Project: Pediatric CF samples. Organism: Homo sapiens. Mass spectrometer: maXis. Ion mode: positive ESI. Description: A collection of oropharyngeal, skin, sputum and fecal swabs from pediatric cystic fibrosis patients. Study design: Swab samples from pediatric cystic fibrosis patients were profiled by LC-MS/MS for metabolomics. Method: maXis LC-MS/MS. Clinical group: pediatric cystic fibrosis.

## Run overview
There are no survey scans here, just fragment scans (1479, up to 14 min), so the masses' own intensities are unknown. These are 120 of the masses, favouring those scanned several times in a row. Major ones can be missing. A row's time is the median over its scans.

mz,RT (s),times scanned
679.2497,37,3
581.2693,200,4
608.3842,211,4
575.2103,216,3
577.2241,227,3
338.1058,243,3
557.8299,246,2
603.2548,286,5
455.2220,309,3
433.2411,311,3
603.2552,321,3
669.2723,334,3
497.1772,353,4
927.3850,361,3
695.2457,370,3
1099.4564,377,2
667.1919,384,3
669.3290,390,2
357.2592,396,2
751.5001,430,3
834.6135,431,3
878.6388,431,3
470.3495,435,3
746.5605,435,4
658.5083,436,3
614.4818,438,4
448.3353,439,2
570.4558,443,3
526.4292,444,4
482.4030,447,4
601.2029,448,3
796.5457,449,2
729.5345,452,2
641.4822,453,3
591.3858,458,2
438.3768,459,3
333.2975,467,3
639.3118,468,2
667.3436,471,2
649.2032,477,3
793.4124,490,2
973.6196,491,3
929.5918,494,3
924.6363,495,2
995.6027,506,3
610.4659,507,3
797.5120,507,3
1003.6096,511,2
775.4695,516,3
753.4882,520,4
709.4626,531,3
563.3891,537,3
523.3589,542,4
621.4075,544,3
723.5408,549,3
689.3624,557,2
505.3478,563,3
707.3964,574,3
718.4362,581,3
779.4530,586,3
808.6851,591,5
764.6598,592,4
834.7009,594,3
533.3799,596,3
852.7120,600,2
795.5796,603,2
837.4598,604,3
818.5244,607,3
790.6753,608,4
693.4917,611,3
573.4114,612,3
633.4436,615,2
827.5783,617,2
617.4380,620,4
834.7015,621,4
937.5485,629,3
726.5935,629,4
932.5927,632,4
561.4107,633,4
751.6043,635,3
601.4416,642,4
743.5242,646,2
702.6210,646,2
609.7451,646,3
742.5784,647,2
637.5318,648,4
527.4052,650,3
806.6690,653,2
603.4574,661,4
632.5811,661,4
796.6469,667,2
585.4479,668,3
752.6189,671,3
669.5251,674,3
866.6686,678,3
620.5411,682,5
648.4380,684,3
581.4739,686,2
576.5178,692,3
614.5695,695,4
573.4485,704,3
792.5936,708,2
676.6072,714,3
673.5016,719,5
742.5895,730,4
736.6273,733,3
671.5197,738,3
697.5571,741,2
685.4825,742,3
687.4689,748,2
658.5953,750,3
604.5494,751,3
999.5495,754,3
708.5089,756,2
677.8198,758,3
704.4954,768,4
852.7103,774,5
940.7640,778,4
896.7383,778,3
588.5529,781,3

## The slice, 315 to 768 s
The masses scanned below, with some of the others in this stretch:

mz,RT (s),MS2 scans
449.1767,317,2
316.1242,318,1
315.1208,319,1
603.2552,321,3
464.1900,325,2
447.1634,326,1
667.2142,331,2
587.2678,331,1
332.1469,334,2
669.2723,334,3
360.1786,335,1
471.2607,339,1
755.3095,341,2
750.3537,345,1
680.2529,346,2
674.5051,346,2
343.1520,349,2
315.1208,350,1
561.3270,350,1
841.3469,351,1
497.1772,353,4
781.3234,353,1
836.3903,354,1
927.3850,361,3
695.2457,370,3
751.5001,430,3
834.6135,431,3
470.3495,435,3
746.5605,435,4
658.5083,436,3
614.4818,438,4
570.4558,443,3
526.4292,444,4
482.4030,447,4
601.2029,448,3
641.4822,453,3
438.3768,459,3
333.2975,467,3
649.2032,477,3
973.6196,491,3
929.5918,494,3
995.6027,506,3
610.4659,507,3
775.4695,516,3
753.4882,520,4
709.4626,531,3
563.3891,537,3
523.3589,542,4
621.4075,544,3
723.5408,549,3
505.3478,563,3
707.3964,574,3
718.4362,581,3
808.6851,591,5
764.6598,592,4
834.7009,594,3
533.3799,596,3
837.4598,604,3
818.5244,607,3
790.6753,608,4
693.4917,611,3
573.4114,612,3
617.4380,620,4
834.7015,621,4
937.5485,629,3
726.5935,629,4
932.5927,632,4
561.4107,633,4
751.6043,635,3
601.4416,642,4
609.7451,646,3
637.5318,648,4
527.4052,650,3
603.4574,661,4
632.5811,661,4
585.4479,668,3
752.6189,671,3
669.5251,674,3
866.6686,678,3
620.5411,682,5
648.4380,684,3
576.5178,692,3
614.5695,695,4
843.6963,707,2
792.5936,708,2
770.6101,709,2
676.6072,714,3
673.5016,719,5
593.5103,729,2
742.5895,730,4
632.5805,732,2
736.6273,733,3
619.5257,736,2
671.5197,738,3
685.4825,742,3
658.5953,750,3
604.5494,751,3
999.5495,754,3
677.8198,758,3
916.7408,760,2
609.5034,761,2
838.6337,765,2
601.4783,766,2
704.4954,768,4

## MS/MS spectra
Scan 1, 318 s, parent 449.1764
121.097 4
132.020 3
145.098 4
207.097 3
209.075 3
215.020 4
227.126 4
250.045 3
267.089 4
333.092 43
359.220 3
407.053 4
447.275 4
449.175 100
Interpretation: Ion formula probably C21H30NaO9+. A better scan would help confirm this. (p = 0.82).
Peak assignments: 227.126: C10H20NaO4+; 333.092: C15H18NaO7+ loss of C6H12O2; 449.175: C21H30NaO9+ (precursor)

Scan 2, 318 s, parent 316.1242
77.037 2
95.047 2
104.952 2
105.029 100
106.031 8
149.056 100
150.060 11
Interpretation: Ion formula probably C18H19O5+. What was isolated is the M+1 isotope of that ion.

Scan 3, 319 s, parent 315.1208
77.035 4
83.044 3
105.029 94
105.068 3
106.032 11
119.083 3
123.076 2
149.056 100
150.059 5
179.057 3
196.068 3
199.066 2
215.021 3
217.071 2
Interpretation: The ion is C18H19O5+. Some main peaks are unassigned, so the spectrum may be mixed.

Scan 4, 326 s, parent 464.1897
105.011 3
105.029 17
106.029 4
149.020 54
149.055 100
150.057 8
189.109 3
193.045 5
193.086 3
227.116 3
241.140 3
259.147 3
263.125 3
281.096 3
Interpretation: The ion is C23H30NO9+. A better scan would help confirm this. Some main peaks are unassigned, so the spectrum may be mixed.

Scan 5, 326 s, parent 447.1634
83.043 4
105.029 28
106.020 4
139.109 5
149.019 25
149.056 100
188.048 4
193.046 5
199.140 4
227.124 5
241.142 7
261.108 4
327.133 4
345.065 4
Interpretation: Ion formula probably C23H27O9+. This ion alone may not settle the call. Some main peaks are unassigned, so the spectrum may be mixed.

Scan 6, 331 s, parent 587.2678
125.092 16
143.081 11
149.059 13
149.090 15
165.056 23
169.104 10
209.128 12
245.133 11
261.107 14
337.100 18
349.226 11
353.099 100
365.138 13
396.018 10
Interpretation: Ion formula probably C28H43O13+. This ion alone may not settle the call. Some main peaks are unassigned, so the spectrum may be mixed.

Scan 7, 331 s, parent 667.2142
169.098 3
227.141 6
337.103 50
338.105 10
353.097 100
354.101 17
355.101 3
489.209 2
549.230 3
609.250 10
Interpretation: Ranked ion formulas (unconfirmed): C24H40N2NaO18+, score 0.22.

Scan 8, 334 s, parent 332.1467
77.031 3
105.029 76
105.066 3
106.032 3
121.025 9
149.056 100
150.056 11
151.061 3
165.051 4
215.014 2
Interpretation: The ion is C18H22NO5+. A better scan would help confirm this. Some main peaks are unassigned, so the spectrum may be mixed.

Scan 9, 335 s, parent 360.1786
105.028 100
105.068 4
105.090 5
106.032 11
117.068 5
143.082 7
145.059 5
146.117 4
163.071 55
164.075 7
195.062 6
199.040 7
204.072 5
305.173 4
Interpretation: Ion formula probably C20H26NO5+. Some main peaks are unassigned, so the spectrum may be mixed.

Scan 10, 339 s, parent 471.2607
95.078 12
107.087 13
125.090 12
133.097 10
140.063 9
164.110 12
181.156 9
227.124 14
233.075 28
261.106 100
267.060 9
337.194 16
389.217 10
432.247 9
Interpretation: Low-mass fragments fit 133.097 C5H13N2O2+.

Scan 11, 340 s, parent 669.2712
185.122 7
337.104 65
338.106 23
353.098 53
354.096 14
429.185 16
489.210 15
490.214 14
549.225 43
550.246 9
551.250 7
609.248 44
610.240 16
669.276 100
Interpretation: Neutral losses: C6H12O6 to 489.210.

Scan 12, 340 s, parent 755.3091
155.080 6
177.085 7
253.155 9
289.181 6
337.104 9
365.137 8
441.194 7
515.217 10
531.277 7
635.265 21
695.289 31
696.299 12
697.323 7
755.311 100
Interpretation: Ion formula probably C34H52NaO17+. A better scan would help confirm this. (p = 0.84).
Peak assignments: 253.155: C16H22NaO+; 337.104: C18H18NaO5+; 696.299: C34H48O15+•; 755.311: C34H52NaO17+ (precursor)

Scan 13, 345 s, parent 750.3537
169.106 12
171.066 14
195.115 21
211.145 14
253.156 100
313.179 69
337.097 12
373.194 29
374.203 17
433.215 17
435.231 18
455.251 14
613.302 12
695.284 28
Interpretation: Ion formula probably C34H56NO17+. This ion alone may not settle the call.

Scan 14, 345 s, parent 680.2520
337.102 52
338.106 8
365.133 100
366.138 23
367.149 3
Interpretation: Ranked ion formulas (unconfirmed): C32H42NO15+, score 0.72.

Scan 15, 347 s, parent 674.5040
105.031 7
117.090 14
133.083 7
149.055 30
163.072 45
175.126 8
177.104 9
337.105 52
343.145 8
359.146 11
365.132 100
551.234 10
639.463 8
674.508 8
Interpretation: Not annotated.

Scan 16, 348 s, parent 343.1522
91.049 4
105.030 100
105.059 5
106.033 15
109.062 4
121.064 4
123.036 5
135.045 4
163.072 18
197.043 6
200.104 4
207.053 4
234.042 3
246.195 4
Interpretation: The ion is C20H23O5+. Some main peaks are unassigned, so the spectrum may be mixed.

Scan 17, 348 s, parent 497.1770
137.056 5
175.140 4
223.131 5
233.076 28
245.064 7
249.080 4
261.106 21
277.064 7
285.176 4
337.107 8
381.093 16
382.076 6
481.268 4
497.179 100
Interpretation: Ion formula probably C25H30NaO9+. A better scan would help confirm this.

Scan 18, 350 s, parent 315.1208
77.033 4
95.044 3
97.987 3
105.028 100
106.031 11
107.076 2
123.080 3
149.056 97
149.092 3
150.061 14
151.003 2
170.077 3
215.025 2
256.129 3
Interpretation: The ion is C18H19O5+. A better scan would help confirm this. Some main peaks are unassigned, so the spectrum may be mixed.

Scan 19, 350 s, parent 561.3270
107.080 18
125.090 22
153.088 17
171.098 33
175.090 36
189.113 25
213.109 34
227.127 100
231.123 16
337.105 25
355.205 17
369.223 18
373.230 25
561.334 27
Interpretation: Ion formula probably C28H49O11+. A better scan would help confirm this. Some main peaks are unassigned, so the spectrum may be mixed.

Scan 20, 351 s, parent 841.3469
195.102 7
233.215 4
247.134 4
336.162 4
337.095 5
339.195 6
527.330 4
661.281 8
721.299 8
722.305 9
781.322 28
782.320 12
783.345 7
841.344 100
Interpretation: Ion formula probably C38H58NaO19+. A better scan would help confirm this. (p = 0.82).
Peak assignments: 195.102: C11H15O3+; 337.095: C9H21O13+; 339.195: C22H27O3+; 527.330: C30H48NaO6+; 661.281: C32H46NaO13+ loss of C6H12O6; 721.299: C34H50NaO15+ loss of C4H8O4; 781.322: C36H54NaO17+ loss of C2H4O2; 783.345: C38H55O17+; 841.344: C38H58NaO19+ (precursor)

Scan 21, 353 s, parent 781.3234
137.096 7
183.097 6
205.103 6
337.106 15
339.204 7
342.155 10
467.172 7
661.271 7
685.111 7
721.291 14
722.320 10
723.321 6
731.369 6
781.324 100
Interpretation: Ion formula probably C36H54NaO17+. A better scan would help confirm this.

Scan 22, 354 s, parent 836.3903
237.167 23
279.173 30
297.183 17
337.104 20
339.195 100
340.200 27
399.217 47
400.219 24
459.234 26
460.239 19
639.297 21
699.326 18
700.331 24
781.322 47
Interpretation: Ion formula probably C38H62NO19+. This ion alone may not settle the call. (p = 0.73).
Peak assignments: 279.173: C20H23O+; 297.183: C20H25O2+; 337.104: C20H17O5+; 339.195: C22H27O3+; 400.219: C31H28+•; 459.234: C26H35O7+; 460.239: C18H38NO12+; 639.297: C32H47O13+ loss of C6H15NO6; 700.331: C37H50NO12+

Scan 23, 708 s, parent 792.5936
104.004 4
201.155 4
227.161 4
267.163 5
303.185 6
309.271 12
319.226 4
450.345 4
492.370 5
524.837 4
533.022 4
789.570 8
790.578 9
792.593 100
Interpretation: The ion is C44H83NNaO9+. This ion alone may not settle the call.

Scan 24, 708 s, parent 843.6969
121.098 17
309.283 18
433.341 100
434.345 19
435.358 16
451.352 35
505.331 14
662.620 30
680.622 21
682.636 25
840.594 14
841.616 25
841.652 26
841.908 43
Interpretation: Ion formula probably C58H92NaO2+. A better scan would help confirm this.

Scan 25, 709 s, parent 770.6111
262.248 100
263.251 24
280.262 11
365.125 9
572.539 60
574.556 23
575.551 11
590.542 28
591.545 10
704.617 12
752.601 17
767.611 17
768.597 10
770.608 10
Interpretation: The ion is C44H84NO9+.

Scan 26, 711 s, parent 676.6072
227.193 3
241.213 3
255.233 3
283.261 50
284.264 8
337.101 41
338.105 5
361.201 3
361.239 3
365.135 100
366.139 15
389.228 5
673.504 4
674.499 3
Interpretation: Ion formula probably C39H82NO7+.

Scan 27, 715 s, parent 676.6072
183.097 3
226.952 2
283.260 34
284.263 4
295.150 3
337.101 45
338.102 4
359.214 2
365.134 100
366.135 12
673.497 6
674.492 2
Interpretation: Ion formula probably C39H82NO7+.

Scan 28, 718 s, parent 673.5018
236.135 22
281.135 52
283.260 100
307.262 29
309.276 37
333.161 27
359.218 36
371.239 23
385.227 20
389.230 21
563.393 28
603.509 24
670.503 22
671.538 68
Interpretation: Unassigned.

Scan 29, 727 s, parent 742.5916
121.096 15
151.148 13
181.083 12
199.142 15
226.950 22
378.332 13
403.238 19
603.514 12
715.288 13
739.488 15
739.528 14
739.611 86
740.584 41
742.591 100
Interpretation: Low-mass fragments fit 151.148 C11H19+, 121.096 C4H13N2O2+.

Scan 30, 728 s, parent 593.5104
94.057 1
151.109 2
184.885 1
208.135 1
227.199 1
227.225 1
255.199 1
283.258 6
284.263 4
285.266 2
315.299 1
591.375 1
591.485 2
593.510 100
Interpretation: Ion formula probably C35H70NaO5+. This ion alone may not settle the call.

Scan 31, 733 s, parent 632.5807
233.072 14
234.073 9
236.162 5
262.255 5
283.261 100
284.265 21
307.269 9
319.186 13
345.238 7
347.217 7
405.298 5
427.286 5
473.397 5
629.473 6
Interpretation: Tentatively CCCCCCCCCCCCCCCC(=O)OCCOCCOCCOCCOCCCCCCCCCCCCC or a related isomer (C37H74O6, [M+NH4]+). (p = 0.51). Likely class: Fatty Acyls. A better scan would help confirm this.
Ranked candidates for C37H74O6 [M+NH4]+: CCCCCCCCCCCCCCCC(=O)OCCOCCOCCOCCOCCCCCCCCCCCCC 0.36; none of these 0.64
Peak assignments: 283.261: C18H35O2+

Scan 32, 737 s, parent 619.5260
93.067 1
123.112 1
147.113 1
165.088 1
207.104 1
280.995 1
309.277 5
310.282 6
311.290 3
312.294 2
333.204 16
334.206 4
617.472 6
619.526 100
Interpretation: Ion formula probably C39H71O5+. A better scan would help confirm this.

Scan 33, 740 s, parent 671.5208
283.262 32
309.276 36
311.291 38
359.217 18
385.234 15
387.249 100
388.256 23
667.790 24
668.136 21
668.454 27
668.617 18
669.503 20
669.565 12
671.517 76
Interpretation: No confident match or formula.

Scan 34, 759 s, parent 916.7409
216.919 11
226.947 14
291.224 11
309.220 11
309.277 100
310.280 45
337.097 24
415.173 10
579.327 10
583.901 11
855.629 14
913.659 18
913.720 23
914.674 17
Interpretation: Ion formula probably C59H98NO6+. A better scan would help confirm this.

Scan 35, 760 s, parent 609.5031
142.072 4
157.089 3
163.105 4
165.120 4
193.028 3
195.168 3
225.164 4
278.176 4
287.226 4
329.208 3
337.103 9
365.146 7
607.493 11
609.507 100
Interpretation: Ion formula probably C37H69O6+. A better scan would help confirm this.

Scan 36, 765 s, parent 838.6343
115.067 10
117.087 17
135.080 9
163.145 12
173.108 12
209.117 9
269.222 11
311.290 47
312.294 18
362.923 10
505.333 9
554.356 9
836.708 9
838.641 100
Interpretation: Low-mass fragments fit 135.080 C9H11O+.

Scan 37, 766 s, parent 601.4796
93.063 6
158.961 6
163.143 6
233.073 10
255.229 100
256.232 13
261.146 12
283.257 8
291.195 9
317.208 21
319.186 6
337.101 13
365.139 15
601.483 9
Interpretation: Ion formula probably C38H65O5+. A better scan would help confirm this. Some main peaks are unassigned, so the spectrum may be mixed.

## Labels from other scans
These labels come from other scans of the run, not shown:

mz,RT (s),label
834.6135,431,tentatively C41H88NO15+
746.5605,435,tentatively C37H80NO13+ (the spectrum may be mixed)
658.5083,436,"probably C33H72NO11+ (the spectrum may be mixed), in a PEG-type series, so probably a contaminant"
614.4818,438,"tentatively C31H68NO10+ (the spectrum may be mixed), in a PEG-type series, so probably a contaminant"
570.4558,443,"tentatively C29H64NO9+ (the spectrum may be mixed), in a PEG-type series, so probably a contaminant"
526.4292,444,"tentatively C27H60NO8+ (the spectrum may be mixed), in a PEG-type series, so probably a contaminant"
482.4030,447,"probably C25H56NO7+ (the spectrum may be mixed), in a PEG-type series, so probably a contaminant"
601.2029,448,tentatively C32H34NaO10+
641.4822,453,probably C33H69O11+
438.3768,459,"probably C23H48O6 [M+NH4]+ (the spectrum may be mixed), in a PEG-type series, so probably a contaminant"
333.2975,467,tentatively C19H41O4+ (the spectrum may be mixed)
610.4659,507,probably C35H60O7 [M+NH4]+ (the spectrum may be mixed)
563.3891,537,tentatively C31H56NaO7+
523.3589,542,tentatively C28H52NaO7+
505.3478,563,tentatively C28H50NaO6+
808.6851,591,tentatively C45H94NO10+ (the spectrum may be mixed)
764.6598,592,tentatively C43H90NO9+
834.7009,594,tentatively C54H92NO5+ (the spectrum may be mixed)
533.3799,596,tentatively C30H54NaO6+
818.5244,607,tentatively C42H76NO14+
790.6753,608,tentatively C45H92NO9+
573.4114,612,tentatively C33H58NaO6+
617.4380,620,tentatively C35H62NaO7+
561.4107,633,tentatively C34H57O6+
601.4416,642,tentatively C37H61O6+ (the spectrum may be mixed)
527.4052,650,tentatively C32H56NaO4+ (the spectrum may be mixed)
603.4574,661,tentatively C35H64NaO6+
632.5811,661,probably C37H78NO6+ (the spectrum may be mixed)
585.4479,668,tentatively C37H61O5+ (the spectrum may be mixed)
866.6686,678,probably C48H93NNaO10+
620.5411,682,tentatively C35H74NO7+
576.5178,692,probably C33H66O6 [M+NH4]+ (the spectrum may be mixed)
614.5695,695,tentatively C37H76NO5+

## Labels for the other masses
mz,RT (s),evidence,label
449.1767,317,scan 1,tentatively C21H30NaO9+
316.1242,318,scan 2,perhaps an isotope peak of C18H19O5+
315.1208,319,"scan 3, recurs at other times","probably C18H19O5+ (the spectrum may be mixed) (perhaps background, or a peak's tail)"
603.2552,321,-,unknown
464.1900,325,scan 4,probably C23H30NO9+ (the spectrum may be mixed)
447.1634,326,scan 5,tentatively C23H27O9+ (the spectrum may be mixed)
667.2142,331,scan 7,unknown
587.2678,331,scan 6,tentatively C28H43O13+ (the spectrum may be mixed)
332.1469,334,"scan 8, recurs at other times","probably C18H22NO5+ (the spectrum may be mixed) (perhaps background, or a peak's tail)"
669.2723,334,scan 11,unknown
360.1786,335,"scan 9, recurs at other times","tentatively C20H26NO5+ (the spectrum may be mixed) (perhaps background, or a peak's tail)"
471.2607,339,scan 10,unknown
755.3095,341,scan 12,tentatively C34H52NaO17+
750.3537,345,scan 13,tentatively C34H56NO17+
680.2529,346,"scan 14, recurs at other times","unknown (perhaps background, or a peak's tail)"
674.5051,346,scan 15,unknown
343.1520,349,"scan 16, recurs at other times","probably C20H23O5+ (the spectrum may be mixed) (perhaps background, or a peak's tail)"
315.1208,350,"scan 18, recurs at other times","probably C18H19O5+ (the spectrum may be mixed) (perhaps background, or a peak's tail)"
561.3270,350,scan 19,tentatively C28H49O11+ (the spectrum may be mixed)
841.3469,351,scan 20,tentatively C38H58NaO19+
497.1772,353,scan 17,tentatively C25H30NaO9+
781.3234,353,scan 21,tentatively C36H54NaO17+
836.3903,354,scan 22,tentatively C38H62NO19+
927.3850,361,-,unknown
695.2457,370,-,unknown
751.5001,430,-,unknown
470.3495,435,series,"likely a PEG-type polymer or detergent, one of a series with steps of C2H4O"
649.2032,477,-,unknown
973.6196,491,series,"likely a PEG-type polymer or detergent, one of a series with steps of C2H4O"
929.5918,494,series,"likely a PEG-type polymer or detergent, one of a series with steps of C2H4O"
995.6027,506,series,"likely a PEG-type polymer or detergent, one of a series with steps of C2H4O"
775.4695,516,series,"likely a PEG-type polymer or detergent, one of a series with steps of C2H4O"
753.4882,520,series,"likely a PEG-type polymer or detergent, one of a series with steps of C2H4O"
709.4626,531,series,"likely a PEG-type polymer or detergent, one of a series with steps of C2H4O"
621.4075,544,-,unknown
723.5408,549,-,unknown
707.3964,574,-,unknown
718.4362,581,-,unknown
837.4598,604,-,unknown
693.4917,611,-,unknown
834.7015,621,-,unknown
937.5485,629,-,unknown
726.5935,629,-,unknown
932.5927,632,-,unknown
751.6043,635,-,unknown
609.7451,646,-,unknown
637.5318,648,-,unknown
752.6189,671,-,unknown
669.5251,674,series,"likely a PEG-type polymer or detergent, one of a series with steps of C2H4O"
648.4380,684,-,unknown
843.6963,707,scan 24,tentatively C58H92NaO2+
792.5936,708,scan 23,probably C44H83NNaO9+
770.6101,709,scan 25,probably C44H84NO9+
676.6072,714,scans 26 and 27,tentatively C39H82NO7+
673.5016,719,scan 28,unknown
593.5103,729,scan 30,tentatively C35H70NaO5+
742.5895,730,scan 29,unknown
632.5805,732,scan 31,"tentatively CCCCCCCCCCCCCCCC(=O)OCCOCCOCCOCCOCCCCCCCCCCCCC or an isomer, C37H74O6 [M+NH4]+, usually a lab contaminant"
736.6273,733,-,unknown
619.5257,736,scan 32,tentatively C39H71O5+
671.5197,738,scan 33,unknown
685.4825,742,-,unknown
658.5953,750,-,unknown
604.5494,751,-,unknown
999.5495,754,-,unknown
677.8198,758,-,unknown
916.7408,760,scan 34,tentatively C59H98NO6+
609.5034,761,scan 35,tentatively C37H69O6+
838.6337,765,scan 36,unknown
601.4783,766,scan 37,tentatively C38H65O5+ (the spectrum may be mixed)
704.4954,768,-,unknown